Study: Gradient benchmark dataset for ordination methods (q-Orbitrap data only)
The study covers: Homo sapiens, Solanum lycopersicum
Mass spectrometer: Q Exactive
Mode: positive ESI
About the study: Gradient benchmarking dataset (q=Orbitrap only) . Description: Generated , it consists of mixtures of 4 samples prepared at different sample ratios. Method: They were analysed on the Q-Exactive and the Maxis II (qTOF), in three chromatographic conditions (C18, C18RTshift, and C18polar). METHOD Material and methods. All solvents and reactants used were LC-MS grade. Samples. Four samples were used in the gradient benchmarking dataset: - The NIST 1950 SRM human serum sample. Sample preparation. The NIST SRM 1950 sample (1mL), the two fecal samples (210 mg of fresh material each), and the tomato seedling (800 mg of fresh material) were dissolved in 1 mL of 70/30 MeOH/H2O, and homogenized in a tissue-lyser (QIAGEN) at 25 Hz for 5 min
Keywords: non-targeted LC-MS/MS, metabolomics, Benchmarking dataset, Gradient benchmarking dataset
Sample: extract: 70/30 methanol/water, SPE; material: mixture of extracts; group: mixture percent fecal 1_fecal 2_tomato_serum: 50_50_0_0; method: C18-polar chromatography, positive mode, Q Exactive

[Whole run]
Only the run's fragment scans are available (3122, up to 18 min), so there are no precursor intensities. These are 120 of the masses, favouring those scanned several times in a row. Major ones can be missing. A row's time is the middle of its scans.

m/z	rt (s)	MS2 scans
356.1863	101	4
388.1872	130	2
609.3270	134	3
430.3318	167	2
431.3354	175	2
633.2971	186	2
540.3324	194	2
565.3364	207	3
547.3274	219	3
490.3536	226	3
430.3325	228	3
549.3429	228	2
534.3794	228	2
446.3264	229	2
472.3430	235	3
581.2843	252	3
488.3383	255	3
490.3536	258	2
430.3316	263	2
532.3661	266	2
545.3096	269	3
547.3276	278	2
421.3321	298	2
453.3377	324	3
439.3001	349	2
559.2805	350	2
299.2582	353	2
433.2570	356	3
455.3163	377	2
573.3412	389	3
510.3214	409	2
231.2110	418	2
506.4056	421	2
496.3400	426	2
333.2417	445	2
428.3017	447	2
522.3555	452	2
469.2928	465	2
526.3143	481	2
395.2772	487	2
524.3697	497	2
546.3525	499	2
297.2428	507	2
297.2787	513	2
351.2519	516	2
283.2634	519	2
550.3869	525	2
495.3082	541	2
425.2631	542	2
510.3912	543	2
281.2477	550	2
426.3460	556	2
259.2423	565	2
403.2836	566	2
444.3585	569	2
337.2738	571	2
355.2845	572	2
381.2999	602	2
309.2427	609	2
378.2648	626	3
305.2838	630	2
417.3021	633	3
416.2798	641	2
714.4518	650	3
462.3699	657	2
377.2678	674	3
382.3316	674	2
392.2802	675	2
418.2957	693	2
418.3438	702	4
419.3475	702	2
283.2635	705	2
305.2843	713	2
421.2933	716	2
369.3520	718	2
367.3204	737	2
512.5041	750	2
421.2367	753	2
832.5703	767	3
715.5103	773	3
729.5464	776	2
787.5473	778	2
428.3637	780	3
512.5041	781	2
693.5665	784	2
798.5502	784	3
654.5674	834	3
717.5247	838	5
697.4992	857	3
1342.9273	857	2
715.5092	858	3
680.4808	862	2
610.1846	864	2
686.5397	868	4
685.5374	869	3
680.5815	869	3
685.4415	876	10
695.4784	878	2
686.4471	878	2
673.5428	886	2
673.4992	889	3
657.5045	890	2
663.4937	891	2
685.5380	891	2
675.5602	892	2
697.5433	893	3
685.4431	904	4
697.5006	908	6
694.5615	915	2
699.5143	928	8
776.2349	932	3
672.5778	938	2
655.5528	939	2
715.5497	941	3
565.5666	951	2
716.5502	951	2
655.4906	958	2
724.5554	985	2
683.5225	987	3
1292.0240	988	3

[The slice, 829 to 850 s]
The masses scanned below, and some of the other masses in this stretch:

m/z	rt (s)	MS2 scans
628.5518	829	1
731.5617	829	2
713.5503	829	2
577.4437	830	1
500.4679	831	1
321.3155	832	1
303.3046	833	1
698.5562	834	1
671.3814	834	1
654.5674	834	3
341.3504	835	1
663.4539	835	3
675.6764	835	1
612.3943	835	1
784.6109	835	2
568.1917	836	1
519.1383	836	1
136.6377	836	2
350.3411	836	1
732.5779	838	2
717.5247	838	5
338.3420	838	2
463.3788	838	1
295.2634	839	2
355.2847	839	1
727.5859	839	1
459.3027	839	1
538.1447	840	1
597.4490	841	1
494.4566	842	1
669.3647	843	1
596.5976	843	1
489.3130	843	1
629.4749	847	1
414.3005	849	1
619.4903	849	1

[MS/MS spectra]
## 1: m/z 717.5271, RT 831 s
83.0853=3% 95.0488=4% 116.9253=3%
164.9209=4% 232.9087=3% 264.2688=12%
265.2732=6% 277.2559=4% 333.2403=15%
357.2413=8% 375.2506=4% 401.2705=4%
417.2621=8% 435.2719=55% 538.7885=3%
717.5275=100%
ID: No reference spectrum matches. No confident formula. Small ions: 95.0488 C6H7O+, 83.0853 C6H11+.

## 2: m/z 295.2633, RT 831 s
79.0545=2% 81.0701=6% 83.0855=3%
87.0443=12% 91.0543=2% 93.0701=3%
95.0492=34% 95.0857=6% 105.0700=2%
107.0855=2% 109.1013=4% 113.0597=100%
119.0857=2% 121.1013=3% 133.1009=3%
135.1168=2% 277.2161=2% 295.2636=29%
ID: The ion is C19H35O2+.
Peaks:
295.2636 C19H35O2+ (precursor)
113.0597 C6H9O2+
95.0857 C7H11+
95.0492 C6H7O+
87.0443 C4H7O2+
81.0701 C6H9+

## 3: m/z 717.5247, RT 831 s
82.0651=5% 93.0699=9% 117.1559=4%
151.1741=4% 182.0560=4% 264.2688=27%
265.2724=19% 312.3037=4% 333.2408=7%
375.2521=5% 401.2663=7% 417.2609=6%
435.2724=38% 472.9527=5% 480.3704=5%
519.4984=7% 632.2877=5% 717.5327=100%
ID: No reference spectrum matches. No confident formula. Small ions: 93.0699 C7H9+, 82.0651 C5H8N+.

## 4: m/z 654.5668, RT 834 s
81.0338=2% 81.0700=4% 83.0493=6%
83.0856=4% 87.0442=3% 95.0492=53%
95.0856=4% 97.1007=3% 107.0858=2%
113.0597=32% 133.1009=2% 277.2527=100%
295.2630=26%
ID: Formula only (level 4): C39H72O6, [M+NH4]+.
Peaks:
295.2630 C19H35O2+
277.2527 C19H33O+
113.0597 C6H9O2+
95.0492 C6H7O+
83.0493 C5H7O+

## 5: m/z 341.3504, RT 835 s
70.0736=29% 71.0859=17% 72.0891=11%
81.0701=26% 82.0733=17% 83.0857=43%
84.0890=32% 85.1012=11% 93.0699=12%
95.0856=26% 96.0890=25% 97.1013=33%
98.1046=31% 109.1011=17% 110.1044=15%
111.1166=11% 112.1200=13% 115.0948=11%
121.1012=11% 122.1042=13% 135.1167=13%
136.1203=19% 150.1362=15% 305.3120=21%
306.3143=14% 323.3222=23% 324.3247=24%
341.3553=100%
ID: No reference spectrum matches. No confident formula. Losses from the precursor: NH3 to 324.3247. Small ions: 111.1166 C8H15+, 109.1011 C8H13+, 97.1013 C7H13+, 95.0856 C7H11+, 93.0699 C7H9+, 85.1012 C6H13+, 83.0857 C6H11+, 81.0701 C6H9+, 71.0859 C5H11+.

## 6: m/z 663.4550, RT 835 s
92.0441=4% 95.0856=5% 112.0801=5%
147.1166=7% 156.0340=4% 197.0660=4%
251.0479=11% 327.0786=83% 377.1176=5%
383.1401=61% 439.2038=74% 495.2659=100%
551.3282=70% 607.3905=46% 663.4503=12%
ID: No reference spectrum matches. Ranked ion formulas (unconfirmed): C42H64O4P+, score 0.47. Losses from the precursor: C4H8 to 607.3905. Small ions: 147.1166 C11H15+, 95.0856 C7H11+.

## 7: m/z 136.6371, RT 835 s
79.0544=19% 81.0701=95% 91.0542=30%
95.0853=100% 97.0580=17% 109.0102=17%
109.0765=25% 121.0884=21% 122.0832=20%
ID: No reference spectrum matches. No confident formula.

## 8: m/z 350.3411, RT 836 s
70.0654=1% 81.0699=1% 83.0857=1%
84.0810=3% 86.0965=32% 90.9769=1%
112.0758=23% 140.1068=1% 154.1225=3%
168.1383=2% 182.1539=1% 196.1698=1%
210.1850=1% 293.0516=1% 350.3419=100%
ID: Probably FA 18:1 amide of piperidine, C23H43NO, as [M+H]+.
Peaks:
350.3419 C23H44NO+ (precursor)
182.1539 C11H20NO+
168.1383 C10H18NO+
154.1225 C9H16NO+
112.0758 C6H10NO+
86.0965 C5H12N+
84.0810 C5H10N+

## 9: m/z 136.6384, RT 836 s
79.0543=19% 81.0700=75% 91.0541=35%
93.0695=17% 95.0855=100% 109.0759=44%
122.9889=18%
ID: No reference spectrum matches. No confident formula.

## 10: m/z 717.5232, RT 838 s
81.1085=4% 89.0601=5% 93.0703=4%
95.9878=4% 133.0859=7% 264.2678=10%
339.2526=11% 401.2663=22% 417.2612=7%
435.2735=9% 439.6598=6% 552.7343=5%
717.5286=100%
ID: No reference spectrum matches. No confident formula. Small ions: 133.0859 C6H13O3+, 93.0703 C7H9+, 89.0601 C4H9O2+. Possible markers: 133.0859 (polyethylene glycol unit), 89.0601 (polyethylene glycol unit).

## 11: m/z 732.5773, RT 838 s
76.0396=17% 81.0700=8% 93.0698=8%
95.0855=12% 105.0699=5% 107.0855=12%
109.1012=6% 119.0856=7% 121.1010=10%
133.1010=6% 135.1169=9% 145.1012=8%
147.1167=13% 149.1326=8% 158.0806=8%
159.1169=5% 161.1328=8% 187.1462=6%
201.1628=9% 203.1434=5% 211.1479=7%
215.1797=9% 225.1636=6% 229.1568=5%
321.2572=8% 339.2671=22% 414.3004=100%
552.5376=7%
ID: Ion C44H78NO7+, likely [M+H]+ of C44H77NO7; structure open.
Peaks:
414.3004 C26H40NO3+
321.2572 C24H33+
225.1636 C17H21+
215.1797 C16H23+
211.1479 C16H19+
203.1434 C14H19O+
161.1328 C12H17+
159.1169 C12H15+
158.0806 C7H12NO3+
149.1326 C11H17+
147.1167 C11H15+
145.1012 C11H13+
133.1010 C10H13+
119.0856 C9H11+
109.1012 C8H13+
107.0855 C8H11+
105.0699 C8H9+
95.0855 C7H11+
93.0698 C7H9+
81.0700 C6H9+
76.0396 C2H6NO2+
Ranked candidates for C44H77NO7 [M+H]+:
CCCCCCC(O)CCCCCCCCCCC(=O)OC1CCC2(C)C(CCC3C2CC(O)C2(C)C(C(C)CCC(=O)NCC(=O)O)CCC32)C1 (in silico) 22%
other 78%

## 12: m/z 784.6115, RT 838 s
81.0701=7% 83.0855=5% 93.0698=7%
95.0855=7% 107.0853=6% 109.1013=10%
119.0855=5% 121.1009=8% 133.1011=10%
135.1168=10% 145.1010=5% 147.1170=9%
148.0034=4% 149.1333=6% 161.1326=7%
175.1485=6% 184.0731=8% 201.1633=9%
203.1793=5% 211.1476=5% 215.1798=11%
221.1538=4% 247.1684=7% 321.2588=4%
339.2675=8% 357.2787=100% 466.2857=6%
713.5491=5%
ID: Tentative composition C48H82NO7+.
Peaks:
713.5491 C48H73O4+
357.2787 C24H37O2+
339.2675 C24H35O+
321.2588 C24H33+
247.1684 C16H23O2+
221.1538 C14H21O2+
215.1798 C16H23+
211.1476 C16H19+
203.1793 C15H23+
201.1633 C15H21+
175.1485 C13H19+
161.1326 C12H17+
149.1333 C11H17+
147.1170 C11H15+
145.1010 C11H13+
133.1011 C10H13+
119.0855 C9H11+
109.1013 C8H13+
107.0853 C8H11+
95.0855 C7H11+
93.0698 C7H9+
83.0855 C6H11+
81.0701 C6H9+
Ranked candidates for C48H78O7 [M+NH4]+:
CC(CCC(=O)O)C1CCC2C3C(O)CC4CC(OC(=O)CCC(C)C5CCC6C7CCC8CC(O)CCC8(C)C7CC(O)C56C)CCC4(C)C3CCC12C 15%
CC(CCC(=O)OC1CCC2(C)C(C1)CC(O)C1C2CCC2(C)C(C(C)CCC(=O)O)CCC12)C1CCC2C3C(O)CC4CC(O)CCC4(C)C3CCC12C 12%
CC(CCC(=O)OC(=O)CCC(C)C1CCC2C3C(O)CC4CC(O)CCC4(C)C3CCC12C)C1CCC2C3C(O)CC4CC(O)CCC4(C)C3CCC12C 3%
other 70%

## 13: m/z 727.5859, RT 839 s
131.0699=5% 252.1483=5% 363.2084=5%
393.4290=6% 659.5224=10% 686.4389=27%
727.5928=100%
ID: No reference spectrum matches. No confident formula. Losses from the precursor: C5H8 to 659.5224. Small ions: 131.0699 C6H11O3+.

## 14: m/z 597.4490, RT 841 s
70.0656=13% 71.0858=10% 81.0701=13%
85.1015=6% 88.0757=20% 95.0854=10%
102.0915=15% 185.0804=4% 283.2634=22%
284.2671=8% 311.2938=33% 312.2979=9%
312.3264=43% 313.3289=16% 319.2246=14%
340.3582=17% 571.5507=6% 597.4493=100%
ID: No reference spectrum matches. Ranked ion formulas (unconfirmed): C33H61N2O7+, score 0.18. Small ions: 102.0915 C5H12NO+, 95.0854 C7H11+, 88.0757 C4H10NO+, 85.1015 C6H13+, 81.0701 C6H9+, 71.0858 C5H11+, 70.0656 C4H8N+. Possible markers: 70.0656 (proline immonium).

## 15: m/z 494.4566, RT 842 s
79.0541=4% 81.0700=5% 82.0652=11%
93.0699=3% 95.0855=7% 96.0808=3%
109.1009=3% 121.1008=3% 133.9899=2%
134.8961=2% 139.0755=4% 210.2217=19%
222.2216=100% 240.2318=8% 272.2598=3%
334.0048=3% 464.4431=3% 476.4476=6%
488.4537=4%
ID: A weak lead: Cer 31:2;O2, C31H59NO3, [M+H]+.
Peaks:
476.4476 C31H58NO2+ (H2O lost)
240.2318 C15H30NO+
222.2216 C15H28N+
210.2217 C14H28N+
95.0855 C7H11+
82.0652 C5H8N+
81.0700 C6H9+

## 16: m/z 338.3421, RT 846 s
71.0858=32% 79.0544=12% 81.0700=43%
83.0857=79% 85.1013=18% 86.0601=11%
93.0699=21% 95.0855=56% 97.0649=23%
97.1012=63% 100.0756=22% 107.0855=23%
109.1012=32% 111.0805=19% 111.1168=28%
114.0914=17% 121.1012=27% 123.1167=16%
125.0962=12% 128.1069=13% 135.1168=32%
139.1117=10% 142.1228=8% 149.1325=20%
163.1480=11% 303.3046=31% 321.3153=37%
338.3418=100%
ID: Ion C22H44NO+, likely [M+H]+ of C22H43NO; structure open. Likely class: Fatty Acyls.
Peaks:
338.3418 C22H44NO+ (precursor)
321.3153 C22H41O+ (NH3 lost)
303.3046 C22H39+ (H2O + NH3 lost)
163.1480 C12H19+
149.1325 C11H17+
142.1228 C8H16NO+
139.1117 C9H15O+
128.1069 C7H14NO+
125.0962 C8H13O+
123.1167 C9H15+
114.0914 C6H12NO+
111.1168 C8H15+
111.0805 C7H11O+
109.1012 C8H13+
107.0855 C8H11+
100.0756 C5H10NO+
97.1012 C7H13+
97.0649 C6H9O+
95.0855 C7H11+
93.0699 C7H9+
86.0601 C4H8NO+
85.1013 C6H13+
83.0857 C6H11+
81.0700 C6H9+
79.0544 C6H7+
71.0858 C5H11+

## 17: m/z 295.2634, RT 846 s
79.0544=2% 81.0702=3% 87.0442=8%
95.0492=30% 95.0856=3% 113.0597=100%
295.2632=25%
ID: The ion is C19H35O2+.
Peaks:
295.2632 C19H35O2+ (precursor)
113.0597 C6H9O2+
95.0492 C6H7O+
87.0442 C4H7O2+

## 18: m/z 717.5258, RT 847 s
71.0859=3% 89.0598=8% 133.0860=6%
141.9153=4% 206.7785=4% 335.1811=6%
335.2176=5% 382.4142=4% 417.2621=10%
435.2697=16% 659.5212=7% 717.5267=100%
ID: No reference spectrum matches. No confident formula. Small ions: 133.0860 C6H13O3+, 89.0598 C4H9O2+, 71.0859 C5H11+. Possible markers: 133.0860 (polyethylene glycol unit), 89.0598 (polyethylene glycol unit).

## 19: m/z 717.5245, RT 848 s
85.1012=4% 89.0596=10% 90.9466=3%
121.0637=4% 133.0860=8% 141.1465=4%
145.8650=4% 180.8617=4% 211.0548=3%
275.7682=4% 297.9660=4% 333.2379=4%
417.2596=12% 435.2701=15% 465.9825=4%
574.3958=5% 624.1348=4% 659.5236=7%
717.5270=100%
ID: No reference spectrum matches. No confident formula. Small ions: 133.0860 C6H13O3+, 89.0596 C4H9O2+, 85.1012 C6H13+. Possible markers: 133.0860 (polyethylene glycol unit), 89.0596 (polyethylene glycol unit).

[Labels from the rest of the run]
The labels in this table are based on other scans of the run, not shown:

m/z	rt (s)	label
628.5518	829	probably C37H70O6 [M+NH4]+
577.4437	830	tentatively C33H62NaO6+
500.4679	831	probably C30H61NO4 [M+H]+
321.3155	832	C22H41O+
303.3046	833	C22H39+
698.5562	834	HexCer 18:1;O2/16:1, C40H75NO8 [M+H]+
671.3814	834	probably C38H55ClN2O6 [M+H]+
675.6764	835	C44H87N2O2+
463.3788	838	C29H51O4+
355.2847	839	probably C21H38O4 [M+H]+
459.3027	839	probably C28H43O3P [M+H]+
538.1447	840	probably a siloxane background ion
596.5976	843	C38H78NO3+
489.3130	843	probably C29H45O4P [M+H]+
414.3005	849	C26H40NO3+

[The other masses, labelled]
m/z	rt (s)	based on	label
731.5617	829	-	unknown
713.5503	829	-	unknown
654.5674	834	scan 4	probably C39H72O6 [M+NH4]+
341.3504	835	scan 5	unknown
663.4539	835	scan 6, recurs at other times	unknown (perhaps background, or a peak's tail)
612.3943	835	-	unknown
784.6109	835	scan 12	tentatively C48H82NO7+
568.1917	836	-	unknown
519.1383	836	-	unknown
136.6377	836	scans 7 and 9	unknown
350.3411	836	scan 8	likely FA 18:1 amide of piperidine, C23H43NO [M+H]+
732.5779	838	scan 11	probably C44H77NO7 [M+H]+
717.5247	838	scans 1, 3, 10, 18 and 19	unknown
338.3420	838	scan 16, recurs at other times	probably C22H43NO [M+H]+ (perhaps background, or a peak's tail)
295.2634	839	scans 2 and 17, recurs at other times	C19H35O2+ (perhaps background, or a peak's tail)
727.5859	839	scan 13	unknown
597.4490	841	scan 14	unknown
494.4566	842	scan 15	tentatively Cer 31:2;O2, C31H59NO3 [M+H]+
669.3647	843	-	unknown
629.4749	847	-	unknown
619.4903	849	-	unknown